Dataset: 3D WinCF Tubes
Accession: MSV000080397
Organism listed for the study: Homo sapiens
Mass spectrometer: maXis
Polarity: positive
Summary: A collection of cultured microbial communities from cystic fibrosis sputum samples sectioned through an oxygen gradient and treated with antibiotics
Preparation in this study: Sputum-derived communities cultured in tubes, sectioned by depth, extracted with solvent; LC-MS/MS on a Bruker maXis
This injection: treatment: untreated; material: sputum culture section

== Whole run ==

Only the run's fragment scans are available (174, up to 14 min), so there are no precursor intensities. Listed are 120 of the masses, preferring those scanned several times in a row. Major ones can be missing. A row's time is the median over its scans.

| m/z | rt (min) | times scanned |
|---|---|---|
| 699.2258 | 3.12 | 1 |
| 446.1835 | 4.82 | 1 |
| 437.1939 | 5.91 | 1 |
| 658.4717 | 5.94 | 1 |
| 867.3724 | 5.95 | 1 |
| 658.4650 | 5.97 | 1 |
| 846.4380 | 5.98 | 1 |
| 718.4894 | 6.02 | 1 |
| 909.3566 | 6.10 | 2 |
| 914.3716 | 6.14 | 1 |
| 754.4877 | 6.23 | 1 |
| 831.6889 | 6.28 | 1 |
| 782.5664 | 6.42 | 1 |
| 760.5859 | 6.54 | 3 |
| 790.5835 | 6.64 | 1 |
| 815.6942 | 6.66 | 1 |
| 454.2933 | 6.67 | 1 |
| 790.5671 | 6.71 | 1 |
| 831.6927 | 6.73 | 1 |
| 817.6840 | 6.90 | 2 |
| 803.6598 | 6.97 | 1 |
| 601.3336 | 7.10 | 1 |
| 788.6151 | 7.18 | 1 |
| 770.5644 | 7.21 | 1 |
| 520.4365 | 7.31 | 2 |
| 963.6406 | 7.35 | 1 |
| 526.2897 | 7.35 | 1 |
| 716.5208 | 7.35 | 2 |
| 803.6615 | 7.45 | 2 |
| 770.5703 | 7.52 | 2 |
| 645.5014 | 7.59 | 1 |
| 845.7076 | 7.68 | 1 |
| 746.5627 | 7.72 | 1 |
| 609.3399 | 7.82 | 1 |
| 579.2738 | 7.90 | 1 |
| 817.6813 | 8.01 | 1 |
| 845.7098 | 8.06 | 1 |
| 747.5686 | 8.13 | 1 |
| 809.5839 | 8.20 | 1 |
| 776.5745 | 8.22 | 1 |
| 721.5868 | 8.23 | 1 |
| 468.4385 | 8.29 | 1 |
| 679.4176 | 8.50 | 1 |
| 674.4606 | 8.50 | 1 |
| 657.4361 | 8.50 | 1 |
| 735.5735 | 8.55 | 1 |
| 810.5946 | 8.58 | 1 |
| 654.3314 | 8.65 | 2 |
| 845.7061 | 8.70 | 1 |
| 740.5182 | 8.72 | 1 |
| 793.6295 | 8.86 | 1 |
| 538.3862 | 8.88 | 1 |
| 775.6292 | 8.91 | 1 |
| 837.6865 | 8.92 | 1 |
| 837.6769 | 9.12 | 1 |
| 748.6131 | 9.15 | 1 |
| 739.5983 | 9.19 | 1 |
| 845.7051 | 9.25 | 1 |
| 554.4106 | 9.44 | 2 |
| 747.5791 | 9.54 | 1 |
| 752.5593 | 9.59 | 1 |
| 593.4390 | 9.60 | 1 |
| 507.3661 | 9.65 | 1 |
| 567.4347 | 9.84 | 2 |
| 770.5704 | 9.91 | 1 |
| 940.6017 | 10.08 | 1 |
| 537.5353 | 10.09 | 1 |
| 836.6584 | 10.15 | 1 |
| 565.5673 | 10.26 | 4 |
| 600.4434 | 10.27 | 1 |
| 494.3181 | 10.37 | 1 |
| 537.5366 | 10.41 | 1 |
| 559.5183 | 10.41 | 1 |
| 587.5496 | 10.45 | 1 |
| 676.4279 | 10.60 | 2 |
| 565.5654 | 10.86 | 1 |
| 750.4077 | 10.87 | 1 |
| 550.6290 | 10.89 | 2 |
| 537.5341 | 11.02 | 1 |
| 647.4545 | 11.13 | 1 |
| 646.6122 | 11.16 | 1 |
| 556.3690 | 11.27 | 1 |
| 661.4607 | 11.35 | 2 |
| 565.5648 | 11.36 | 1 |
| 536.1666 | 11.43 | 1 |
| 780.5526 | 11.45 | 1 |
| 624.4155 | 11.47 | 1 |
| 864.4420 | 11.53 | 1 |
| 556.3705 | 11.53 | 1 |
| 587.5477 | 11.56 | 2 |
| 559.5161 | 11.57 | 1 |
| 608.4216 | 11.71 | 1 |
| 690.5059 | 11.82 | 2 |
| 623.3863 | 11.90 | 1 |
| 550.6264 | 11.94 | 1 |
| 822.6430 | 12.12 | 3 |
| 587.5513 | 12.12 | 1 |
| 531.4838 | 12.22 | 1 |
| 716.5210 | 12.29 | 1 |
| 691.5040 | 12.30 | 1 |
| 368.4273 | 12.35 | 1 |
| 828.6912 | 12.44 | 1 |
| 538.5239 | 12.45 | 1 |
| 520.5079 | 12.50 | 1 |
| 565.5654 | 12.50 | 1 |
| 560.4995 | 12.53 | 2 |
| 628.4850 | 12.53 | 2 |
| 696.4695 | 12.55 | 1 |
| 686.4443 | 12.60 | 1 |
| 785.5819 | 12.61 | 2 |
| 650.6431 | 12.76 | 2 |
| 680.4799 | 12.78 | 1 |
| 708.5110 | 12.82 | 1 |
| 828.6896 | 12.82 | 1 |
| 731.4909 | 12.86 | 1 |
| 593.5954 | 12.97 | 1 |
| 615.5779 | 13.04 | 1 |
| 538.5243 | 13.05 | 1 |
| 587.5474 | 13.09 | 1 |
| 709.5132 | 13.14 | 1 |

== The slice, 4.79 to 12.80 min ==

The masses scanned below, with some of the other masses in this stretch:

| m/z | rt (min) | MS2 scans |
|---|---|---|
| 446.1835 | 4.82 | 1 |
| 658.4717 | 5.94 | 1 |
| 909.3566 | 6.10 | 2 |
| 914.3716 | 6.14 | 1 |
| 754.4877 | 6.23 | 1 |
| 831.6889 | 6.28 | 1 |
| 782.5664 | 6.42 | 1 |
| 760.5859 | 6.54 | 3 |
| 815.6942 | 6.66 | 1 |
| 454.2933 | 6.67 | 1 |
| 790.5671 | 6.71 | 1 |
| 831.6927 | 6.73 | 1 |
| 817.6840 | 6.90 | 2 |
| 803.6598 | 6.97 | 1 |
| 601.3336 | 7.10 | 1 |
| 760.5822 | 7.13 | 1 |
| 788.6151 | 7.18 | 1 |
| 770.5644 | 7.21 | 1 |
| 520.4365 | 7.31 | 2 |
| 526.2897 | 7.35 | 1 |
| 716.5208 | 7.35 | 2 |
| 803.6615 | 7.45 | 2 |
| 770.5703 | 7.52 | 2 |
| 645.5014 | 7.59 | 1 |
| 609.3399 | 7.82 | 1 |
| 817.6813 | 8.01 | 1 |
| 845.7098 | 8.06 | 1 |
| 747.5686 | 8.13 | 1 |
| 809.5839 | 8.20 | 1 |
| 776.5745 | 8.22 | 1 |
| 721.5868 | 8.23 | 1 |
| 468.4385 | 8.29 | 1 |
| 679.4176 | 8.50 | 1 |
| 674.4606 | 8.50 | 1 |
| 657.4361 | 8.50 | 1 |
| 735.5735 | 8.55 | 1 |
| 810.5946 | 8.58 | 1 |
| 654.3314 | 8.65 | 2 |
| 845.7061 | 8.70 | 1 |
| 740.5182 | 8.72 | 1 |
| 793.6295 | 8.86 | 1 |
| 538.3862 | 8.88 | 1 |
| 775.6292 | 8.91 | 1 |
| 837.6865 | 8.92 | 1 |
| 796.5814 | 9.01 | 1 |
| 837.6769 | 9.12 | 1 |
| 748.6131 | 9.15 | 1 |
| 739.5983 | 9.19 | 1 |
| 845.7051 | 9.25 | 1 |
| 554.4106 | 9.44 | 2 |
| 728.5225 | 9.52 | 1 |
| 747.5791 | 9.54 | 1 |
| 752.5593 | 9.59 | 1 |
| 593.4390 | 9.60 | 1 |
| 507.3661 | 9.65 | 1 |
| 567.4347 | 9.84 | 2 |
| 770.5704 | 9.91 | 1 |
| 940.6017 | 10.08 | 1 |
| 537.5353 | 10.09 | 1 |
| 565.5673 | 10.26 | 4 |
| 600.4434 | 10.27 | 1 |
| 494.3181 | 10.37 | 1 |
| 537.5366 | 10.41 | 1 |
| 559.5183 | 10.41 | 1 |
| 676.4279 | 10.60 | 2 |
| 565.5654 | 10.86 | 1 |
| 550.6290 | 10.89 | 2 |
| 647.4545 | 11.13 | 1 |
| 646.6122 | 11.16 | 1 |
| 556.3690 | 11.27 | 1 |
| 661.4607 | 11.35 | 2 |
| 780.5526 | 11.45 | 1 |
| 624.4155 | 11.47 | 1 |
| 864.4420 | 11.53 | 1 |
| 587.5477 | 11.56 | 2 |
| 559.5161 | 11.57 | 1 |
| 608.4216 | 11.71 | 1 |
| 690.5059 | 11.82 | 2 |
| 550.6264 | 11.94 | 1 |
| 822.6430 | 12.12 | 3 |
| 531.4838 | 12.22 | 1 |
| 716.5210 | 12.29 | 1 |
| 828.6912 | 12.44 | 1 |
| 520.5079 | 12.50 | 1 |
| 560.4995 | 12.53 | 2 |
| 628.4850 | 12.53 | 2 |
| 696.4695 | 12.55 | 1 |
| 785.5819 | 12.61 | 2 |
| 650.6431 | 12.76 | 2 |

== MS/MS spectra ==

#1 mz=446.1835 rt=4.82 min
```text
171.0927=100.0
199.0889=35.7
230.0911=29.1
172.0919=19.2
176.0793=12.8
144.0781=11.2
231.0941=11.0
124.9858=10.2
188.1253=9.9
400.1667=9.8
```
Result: Composition C24H24N5O4+; not identified further.

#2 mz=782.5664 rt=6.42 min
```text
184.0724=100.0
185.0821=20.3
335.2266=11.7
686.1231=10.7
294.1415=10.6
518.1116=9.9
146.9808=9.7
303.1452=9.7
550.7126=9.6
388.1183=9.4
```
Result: Composition C42H82NNaO8P+; not identified further. Another ion of the same compound would help confirm this.
Peak assignments:
146.9808: C2H5NaO4P+

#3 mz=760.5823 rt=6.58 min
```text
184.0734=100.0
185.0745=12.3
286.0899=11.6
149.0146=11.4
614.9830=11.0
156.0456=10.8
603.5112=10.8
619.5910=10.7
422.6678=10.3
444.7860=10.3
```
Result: [M+H]+ of PC 34:1, C42H82NO8P (rule-based lipid annotation). Only the total of carbons and double bonds is known.
Peak assignments:
603.5112: C35H72O5P+ (loss of C7H11NO3)

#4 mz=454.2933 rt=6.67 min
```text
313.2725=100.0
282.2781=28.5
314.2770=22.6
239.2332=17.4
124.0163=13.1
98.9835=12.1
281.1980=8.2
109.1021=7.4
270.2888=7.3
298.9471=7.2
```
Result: Composition C21H45NO7P+; not identified further. Class: Glycerophospholipids.
Peak assignments:
98.9835: H4O4P+
109.1021: C8H13+
124.0163: C2H7NO3P+
282.2781: C18H36NO+ (loss of C3H9O6P)
313.2725: C19H37O3+ (loss of C2H8NO4P)

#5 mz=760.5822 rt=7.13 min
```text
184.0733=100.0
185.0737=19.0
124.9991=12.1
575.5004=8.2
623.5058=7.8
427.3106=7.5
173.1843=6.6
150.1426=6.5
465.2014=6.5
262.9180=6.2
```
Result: [M+H]+ of PC 34:1, C42H82NO8P.
Peak assignments:
124.9991: C2H6O4P+
575.5004: C37H67O4+
623.5058: C41H67O4+

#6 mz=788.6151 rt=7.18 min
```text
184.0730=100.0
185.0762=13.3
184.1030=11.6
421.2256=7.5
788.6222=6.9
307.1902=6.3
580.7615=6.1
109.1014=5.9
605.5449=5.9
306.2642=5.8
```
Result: Lipid: PC 36:1 (C44H86NO8P, [M+H]+).
Peak assignments:
109.1014: C8H13+
306.2642: C16H36NO4+
307.1902: C18H27O4+
788.6222: precursor

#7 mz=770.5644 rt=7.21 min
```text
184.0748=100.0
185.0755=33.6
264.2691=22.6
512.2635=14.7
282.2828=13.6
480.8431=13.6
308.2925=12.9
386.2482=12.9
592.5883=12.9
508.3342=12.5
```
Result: Tentative composition C43H81NO8P+.
Peak assignments:
264.2691: C18H34N+
308.2925: C20H38NO+
386.2482: C27H32NO+
508.3342: C25H51NO7P+

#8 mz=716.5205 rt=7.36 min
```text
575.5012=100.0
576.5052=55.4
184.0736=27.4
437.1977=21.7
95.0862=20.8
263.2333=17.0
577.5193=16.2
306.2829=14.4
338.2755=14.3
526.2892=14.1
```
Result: Composition C39H75NO8P+; not identified further.
Peak assignments:
95.0862: C7H11+
575.5012: C37H67O4+ (loss of C2H8NO4P)
576.5052: C33H71NO4P+ (loss of C6H4O4)
577.5193: C37H69O4+ (loss of C2H6NO4P)

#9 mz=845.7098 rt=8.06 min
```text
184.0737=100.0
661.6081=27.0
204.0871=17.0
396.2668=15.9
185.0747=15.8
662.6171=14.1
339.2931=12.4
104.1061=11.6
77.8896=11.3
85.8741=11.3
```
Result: Probably PC O-40:2, C48H94NO7P, as [M+NH4]+.
Peak assignments:
104.1061: C5H14NO+

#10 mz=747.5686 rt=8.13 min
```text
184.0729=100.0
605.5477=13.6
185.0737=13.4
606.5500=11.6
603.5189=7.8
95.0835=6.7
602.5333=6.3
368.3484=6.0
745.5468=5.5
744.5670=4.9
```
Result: Tentative composition C40H80N2O8P+.
Peak assignments:
368.3484: C23H46NO2+

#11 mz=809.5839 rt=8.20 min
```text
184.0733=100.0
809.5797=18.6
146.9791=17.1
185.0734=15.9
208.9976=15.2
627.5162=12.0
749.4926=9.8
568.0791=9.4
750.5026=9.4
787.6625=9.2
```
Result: Tentative composition C45H82N2O8P+. A better scan would help confirm this.
Peak assignments:
208.9976: C9H6O4P+
750.5026: C42H73NO8P+ (loss of C3H9N)
809.5797: precursor

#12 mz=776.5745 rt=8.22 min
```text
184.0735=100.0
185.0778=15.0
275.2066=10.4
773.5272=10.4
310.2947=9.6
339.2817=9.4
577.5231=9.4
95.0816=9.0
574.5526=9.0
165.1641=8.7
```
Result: C42H83NO9P+; most likely C42H82NO9P as [M+H]+. No structure assigned. Class: Glycerophospholipids. A better scan would help confirm this.
Peak assignments:
165.1641: C12H21+
574.5526: C38H72NO2+

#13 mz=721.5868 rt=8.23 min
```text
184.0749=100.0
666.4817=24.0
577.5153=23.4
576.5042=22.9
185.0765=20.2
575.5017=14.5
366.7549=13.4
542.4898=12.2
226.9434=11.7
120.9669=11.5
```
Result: Tentatively the lipid LPC 31:1 or its isomer PC O-31:1 (C39H78NO7P, [M+NH4]+).
Peak assignments:
120.9669: C2H2O4P+
542.4898: C36H64NO2+

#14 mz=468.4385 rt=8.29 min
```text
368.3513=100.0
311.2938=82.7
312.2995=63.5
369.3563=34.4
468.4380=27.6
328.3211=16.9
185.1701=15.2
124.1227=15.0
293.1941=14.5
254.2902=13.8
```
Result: Tentative composition C29H58NO3+. A better scan would help confirm this.
Peak assignments:
311.2938: C20H39O2+ (loss of C9H19NO)
328.3211: C20H42NO2+ (loss of C9H16O)
368.3513: C23H46NO2+ (loss of C6H12O)
468.4380: precursor

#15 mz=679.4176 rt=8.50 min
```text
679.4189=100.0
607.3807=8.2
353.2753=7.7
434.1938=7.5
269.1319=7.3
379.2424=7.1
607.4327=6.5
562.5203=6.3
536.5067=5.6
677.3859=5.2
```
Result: Tentative composition C39H60NaO8+. Another ion of the same compound would help confirm this.

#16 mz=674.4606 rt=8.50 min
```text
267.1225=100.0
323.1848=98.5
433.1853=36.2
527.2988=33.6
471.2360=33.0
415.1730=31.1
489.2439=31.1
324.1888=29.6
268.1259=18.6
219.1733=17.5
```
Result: Likely CC(C)(C)c1cc(CCC(=O)OCC(CO)(CO)COC(=O)CCc2cc(C(C)(C)C)c(O)c(C(C)(C)C)c2)cc(C(C)(C)C)c1O (C39H60O8, [M+NH4]+).
Ranked candidates for C39H60O8 [M+NH4]+:
CC(C)(C)c1cc(CCC(=O)OCC(CO)(CO)COC(=O)CCc2cc(C(C)(C)C)c(O)c(C(C)(C)C)c2)cc(C(C)(C)C)c1O: 0.76
none of these: 0.24
Peak assignments:
219.1733: C15H23O+
267.1225: C14H19O5+
323.1848: C18H27O5+
433.1853: C23H29O8+
489.2439: C27H37O8+ (loss of C12H27N)

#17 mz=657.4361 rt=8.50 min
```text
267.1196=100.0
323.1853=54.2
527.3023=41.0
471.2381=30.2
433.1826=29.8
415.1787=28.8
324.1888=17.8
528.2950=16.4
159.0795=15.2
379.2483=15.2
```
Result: Elutes with scan 16, and together they fit one molecule, C39H60O8, as [M+NH4]+ there and [M+H]+ here. [M+H]+ of C39H60O8; best candidate, uncertain: CC(C)(C)c1cc(CCC(=O)OCC(CO)(CO)COC(=O)CCc2cc(C(C)(C)C)c(O)c(C(C)(C)C)c2)cc(C(C)(C)C)c1O. Class: Benzene and substituted derivatives. A better scan would help confirm this.
Ranked candidates for C39H60O8 [M+H]+:
CC(C)(C)c1cc(CCC(=O)OCC(CO)(CO)COC(=O)CCc2cc(C(C)(C)C)c(O)c(C(C)(C)C)c2)cc(C(C)(C)C)c1O: 0.59
CC(C)(C)c1cc(CCC(=O)OCC(C)(COC(=O)CCc2cc(C(C)(C)C)c(O)c(C(C)(C)C)c2)C(O)O)cc(C(C)(C)C)c1O: 0.05
none of these: 0.36
Peak assignments:
159.0795: C11H11O+
267.1196: C14H19O5+
323.1853: C18H27O5+
379.2483: C22H35O5+
433.1826: C23H29O8+
471.2381: C27H35O7+ (loss of C12H26O)
527.3023: C31H43O7+ (loss of C8H18O)

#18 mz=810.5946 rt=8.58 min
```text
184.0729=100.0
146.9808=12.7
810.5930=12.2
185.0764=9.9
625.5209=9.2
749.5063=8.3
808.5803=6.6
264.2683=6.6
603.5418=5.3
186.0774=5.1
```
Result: Probably PC 38:4, C46H84NO8P, as [M+H]+.
Peak assignments:
264.2683: C18H34N+
625.5209: C41H69O4+
810.5930: precursor

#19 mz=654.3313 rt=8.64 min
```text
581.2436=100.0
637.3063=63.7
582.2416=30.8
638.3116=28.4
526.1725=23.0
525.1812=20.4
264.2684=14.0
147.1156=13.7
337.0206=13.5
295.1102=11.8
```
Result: Tentative composition C33H54NO8P2+. This spectrum alone may not be enough to confirm it.
Peak assignments:
147.1156: C11H15+
264.2684: C18H34N+
525.1812: C25H35O8P2+ (loss of C8H19N)
526.1725: C24H34NO8P2+ (loss of C9H20)
581.2436: C29H43O8P2+ (loss of C4H11N)
637.3063: C33H51O8P2+ (loss of NH3)

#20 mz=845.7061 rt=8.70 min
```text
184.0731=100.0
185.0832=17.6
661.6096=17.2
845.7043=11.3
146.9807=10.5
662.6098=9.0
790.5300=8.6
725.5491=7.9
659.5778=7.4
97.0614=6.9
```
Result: Tentative composition C48H98N2O7P+. A better scan would help confirm this.

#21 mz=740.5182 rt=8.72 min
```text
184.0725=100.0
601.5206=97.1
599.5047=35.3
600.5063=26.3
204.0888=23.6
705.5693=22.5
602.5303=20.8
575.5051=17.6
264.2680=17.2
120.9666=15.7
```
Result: Tentative composition C41H75NO8P+.
Peak assignments:
264.2680: C18H34N+
599.5047: C39H67O4+ (loss of C2H8NO4P)
600.5063: C35H71NO4P+ (loss of C6H4O4)
601.5206: C39H69O4+ (loss of C2H6NO4P)

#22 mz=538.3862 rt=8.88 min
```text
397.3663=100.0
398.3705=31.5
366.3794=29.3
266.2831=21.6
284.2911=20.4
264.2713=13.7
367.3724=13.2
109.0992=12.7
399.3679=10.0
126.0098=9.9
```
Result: Fragments are those of a lysophosphatidylethanolamine. Mass fits LPE 22:0, C27H56NO7P, as [M+H]+.
Peak assignments:
266.2831: C18H36N+
397.3663: C25H49O3+ (loss of C2H8NO4P)

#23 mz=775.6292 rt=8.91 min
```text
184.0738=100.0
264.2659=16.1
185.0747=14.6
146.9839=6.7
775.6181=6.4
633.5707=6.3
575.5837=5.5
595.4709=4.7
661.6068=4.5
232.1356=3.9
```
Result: C43H88N2O7P+; most likely C43H87N2O7P as [M+H]+. No structure assigned.
Peak assignments:
146.9839: C4H4O4P+
264.2659: C18H34N+
575.5837: C38H75N2O+
595.4709: C32H68O7P+ (loss of C11H20N2)

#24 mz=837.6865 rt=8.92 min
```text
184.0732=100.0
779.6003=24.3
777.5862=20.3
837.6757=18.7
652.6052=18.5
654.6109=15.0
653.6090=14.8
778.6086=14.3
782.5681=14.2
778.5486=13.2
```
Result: Tentatively the lipid SM 44:4;O2 (C49H93N2O6P, [M+H]+).
Peak assignments:
778.6086: C46H85NO6P+ (loss of C3H9N)
779.6003: C45H84N2O6P+ (loss of C4H10)
837.6757: precursor

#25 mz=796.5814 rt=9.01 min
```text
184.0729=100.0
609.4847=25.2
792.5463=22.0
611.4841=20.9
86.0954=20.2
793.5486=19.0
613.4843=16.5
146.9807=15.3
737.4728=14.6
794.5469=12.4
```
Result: Tentative composition C45H83NO8P+.
Peak assignments:
86.0954: C5H12N+
609.4847: C33H70O7P+ (loss of C12H13NO)
613.4843: C39H65O5+

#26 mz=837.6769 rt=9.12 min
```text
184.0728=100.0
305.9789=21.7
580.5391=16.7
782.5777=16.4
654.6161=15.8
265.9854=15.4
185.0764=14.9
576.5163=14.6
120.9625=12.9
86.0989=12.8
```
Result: Tentative composition C49H94N2O6P+. A better scan would help confirm this.

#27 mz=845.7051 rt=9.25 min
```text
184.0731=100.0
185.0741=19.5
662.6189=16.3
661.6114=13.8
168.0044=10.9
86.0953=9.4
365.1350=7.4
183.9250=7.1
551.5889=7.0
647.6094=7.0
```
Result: Tentatively the lipid PC O-40:2 (C48H94NO7P, [M+NH4]+).
Peak assignments:
86.0953: C5H12N+
168.0044: C3H7NO5P+
551.5889: C36H75N2O+

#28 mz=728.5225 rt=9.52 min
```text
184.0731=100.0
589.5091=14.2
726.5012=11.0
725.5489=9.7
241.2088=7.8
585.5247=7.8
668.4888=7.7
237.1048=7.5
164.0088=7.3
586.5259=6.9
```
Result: phosphatidylcholine; PC 32:3; C40H74NO8P; [M+H]+. Only the total of carbons and double bonds is known.
Peak assignments:
164.0088: C4H7NO4P+
585.5247: C39H69O3+ (loss of CH6NO5P)

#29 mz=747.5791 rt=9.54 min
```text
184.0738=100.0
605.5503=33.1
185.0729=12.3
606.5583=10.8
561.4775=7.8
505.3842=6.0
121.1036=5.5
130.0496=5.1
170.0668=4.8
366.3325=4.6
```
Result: Losses from the precursor: C2H8NO4P to 606.5583. Low-mass fragments fit 130.0496 C5H8NO3+.

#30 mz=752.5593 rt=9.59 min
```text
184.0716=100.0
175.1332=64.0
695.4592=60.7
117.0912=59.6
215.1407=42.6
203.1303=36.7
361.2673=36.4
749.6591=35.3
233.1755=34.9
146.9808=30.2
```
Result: Tentative composition C43H79NO7P+.
Peak assignments:
117.0912: C6H13O2+
175.1332: C9H19O3+
215.1407: C15H19O+
233.1755: C12H25O4+

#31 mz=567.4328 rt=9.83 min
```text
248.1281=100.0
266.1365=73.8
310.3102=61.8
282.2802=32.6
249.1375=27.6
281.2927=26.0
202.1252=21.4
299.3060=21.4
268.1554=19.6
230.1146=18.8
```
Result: No annotation.

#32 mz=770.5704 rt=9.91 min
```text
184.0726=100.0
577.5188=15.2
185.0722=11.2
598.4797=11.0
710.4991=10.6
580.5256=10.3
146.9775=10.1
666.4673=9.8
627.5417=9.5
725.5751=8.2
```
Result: C43H81NO8P+; most likely C43H80NO8P as [M+H]+. No structure assigned. Class: Glycerophospholipids.
Peak assignments:
577.5188: C37H69O4+ (loss of C6H12NO4P)
580.5256: C36H70NO4+ (loss of C7H11O4P)
598.4797: C31H69NO7P+ (loss of C12H12O)

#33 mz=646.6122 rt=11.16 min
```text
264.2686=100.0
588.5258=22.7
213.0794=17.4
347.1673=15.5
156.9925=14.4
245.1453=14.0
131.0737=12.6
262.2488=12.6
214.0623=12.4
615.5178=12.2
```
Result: [M+H]+ of Cer 18:1;O2/24:2, C42H79NO3 (rule-based lipid annotation). Double-bond positions are not determined.
Peak assignments:
264.2686: C18H34N+

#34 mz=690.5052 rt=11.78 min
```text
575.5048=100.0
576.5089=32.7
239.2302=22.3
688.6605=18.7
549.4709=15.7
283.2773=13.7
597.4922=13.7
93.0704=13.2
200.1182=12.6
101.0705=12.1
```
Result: Tentative composition C37H73NO8P+.

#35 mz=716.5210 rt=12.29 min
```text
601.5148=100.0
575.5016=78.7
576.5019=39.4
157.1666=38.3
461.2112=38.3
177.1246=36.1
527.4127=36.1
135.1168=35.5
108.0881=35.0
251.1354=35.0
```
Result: PE 34:2, C39H74NO8P, [M+H]+; phosphatidylethanolamine by its class-specific fragments. Sum composition; the individual chains are not resolved.
Peak assignments:
135.1168: C10H15+
575.5016: C37H67O4+ (loss of C2H8NO4P)

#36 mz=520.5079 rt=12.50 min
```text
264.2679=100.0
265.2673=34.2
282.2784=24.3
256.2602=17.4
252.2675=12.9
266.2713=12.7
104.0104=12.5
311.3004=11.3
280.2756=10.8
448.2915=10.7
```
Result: Cer 18:1;O2/16:0, C34H67NO3, [M+H-H2O]+; ceramide by its class-specific fragments. Double-bond positions are not determined.
Peak assignments:
252.2675: C17H34N+
264.2679: C18H34N+
282.2784: C18H36NO+

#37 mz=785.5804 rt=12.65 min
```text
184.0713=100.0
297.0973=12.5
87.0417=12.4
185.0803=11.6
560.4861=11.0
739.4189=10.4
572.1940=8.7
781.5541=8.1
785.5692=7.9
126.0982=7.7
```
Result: Tentative composition C43H82N2O8P+.
Peak assignments:
185.0803: C9H13O4+
785.5692: precursor

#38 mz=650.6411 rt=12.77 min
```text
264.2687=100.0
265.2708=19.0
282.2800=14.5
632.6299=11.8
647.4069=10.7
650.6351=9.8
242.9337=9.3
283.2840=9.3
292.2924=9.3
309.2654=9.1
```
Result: ceramide; Cer 18:1;O2/24:0; C42H83NO3; [M+H]+. Double-bond positions are not determined.
Peak assignments:
264.2687: C18H34N+
282.2800: C18H36NO+
632.6299: C42H82NO2+ (loss of H2O)
650.6351: precursor

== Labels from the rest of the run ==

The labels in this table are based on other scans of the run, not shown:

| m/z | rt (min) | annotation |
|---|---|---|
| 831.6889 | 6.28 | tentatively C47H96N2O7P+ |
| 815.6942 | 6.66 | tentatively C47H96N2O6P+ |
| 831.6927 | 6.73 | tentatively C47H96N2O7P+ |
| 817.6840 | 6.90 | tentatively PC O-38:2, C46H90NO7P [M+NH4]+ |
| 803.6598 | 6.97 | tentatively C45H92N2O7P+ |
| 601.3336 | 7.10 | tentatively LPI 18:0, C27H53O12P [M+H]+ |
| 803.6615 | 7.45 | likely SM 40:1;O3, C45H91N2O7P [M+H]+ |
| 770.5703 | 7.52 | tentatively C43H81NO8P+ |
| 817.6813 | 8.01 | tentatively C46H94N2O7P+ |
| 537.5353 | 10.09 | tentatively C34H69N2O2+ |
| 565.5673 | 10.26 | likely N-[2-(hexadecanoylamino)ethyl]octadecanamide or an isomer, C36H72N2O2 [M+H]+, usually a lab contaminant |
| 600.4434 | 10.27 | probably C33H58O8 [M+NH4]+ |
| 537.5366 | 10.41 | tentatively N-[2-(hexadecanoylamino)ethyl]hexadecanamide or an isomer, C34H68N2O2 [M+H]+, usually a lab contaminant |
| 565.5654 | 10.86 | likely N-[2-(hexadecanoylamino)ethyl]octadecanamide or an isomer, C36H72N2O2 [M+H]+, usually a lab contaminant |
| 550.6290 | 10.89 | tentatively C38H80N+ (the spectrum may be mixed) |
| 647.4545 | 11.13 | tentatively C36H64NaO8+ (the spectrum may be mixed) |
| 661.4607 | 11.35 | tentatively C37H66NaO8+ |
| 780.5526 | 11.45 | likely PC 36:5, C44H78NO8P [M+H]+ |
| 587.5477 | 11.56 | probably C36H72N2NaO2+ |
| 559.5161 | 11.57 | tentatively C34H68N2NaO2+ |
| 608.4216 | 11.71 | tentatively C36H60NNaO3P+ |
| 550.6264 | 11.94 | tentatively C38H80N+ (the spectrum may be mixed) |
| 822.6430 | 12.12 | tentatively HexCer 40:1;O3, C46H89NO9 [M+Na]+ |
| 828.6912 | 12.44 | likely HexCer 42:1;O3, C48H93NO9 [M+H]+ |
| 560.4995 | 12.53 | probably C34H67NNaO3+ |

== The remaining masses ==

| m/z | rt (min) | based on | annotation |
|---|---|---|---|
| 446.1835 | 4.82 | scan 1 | probably C24H24N5O4+ |
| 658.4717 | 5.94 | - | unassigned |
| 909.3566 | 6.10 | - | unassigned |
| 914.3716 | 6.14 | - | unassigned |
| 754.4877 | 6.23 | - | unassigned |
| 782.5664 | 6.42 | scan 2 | probably C42H82NNaO8P+ |
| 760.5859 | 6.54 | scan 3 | PC 34:1, C42H82NO8P [M+H]+ |
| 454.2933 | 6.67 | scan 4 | C21H45NO7P+ |
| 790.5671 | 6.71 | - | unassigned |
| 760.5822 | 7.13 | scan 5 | PC 34:1, C42H82NO8P [M+H]+ |
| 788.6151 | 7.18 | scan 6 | PC 36:1, C44H86NO8P [M+H]+ |
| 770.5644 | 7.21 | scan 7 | tentatively C43H81NO8P+ |
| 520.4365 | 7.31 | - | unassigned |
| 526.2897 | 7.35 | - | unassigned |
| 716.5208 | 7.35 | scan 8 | C39H75NO8P+ |
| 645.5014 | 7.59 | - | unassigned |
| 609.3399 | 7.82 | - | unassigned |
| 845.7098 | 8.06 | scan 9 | likely PC O-40:2, C48H94NO7P [M+NH4]+ |
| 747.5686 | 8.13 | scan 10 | tentatively C40H80N2O8P+ |
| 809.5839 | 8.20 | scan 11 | tentatively C45H82N2O8P+ |
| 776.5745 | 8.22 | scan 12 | probably C42H82NO9P [M+H]+ |
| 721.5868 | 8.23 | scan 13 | tentatively LPC 31:1 or its isomer PC O-31:1, C39H78NO7P [M+NH4]+ |
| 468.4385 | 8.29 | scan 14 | tentatively C29H58NO3+ |
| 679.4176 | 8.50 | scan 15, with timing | probably [M+Na]+ of the molecule that gives 674.4606 (C39H60O8), usually a lab contaminant |
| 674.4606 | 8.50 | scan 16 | likely CC(C)(C)c1cc(CCC(=O)OCC(CO)(CO)COC(=O)CCc2cc(C(C)(C)C)c(O)c(C(C)(C)C)c2)cc(C(C)(C)C)c1O, C39H60O8 [M+NH4]+, usually a lab contaminant |
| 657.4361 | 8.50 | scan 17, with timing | probably [M+H]+ of the molecule that gives 674.4606 (C39H60O8), usually a lab contaminant |
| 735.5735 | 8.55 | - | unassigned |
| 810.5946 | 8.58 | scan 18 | likely PC 38:4, C46H84NO8P [M+H]+ |
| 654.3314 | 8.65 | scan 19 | tentatively C33H54NO8P2+ |
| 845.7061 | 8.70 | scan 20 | tentatively C48H98N2O7P+ |
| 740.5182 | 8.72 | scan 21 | tentatively C41H75NO8P+ |
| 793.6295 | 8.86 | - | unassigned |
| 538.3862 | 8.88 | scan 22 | LPE 22:0, C27H56NO7P [M+H]+ |
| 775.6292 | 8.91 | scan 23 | probably C43H87N2O7P [M+H]+ |
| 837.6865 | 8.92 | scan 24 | tentatively SM 44:4;O2, C49H93N2O6P [M+H]+ |
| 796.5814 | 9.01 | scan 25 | tentatively C45H83NO8P+ |
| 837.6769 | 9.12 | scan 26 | tentatively C49H94N2O6P+ |
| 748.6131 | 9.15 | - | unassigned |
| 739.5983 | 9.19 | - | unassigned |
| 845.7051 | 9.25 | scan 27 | tentatively PC O-40:2, C48H94NO7P [M+NH4]+ |
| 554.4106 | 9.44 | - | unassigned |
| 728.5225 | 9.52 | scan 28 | PC 32:3, C40H74NO8P [M+H]+ |
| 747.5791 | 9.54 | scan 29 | unassigned |
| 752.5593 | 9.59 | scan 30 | tentatively C43H79NO7P+ |
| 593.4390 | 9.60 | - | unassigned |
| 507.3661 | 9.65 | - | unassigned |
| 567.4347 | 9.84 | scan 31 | unassigned |
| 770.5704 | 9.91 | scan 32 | probably C43H80NO8P [M+H]+ |
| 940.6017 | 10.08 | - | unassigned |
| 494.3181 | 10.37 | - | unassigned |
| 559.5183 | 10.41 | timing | probably [M+Na]+ of the molecule that gives 537.5366 (tentatively N-[2-(hexadecanoylamino)ethyl]hexadecanamide or an isomer), usually a lab contaminant |
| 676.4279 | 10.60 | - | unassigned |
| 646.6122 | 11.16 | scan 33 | Cer 18:1;O2/24:2, C42H79NO3 [M+H]+ |
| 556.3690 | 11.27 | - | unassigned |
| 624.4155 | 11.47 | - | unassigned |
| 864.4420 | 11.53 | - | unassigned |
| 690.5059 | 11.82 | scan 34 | tentatively C37H73NO8P+ |
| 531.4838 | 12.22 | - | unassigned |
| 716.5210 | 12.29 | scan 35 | PE 34:2, C39H74NO8P [M+H]+ |
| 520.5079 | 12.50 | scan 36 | Cer 18:1;O2/16:0, C34H67NO3 [M+H-H2O]+ |
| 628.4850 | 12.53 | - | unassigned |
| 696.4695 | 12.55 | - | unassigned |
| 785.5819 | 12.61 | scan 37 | tentatively C43H82N2O8P+ |
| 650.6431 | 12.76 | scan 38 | Cer 18:1;O2/24:0, C42H83NO3 [M+H]+ |

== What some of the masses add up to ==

- At 8.50 min, 3 masses probably come from one molecule, likely CC(C)(C)c1cc(CCC(=O)OCC(CO)(CO)COC(=O)CCc2cc(C(C)(C)C)c(O)c(C(C)(C)C)c2)cc(C(C)(C)C)c1O (C39H60O8), usually a lab contaminant: 674.4606 [M+NH4]+, 657.4361 [M+H]+ and 679.4176 [M+Na]+.
- At 10.41 min, 2 masses probably come from one molecule, tentatively N-[2-(hexadecanoylamino)ethyl]hexadecanamide or an isomer (C34H68N2O2), usually a lab contaminant: 537.5366 [M+H]+ and 559.5183 [M+Na]+.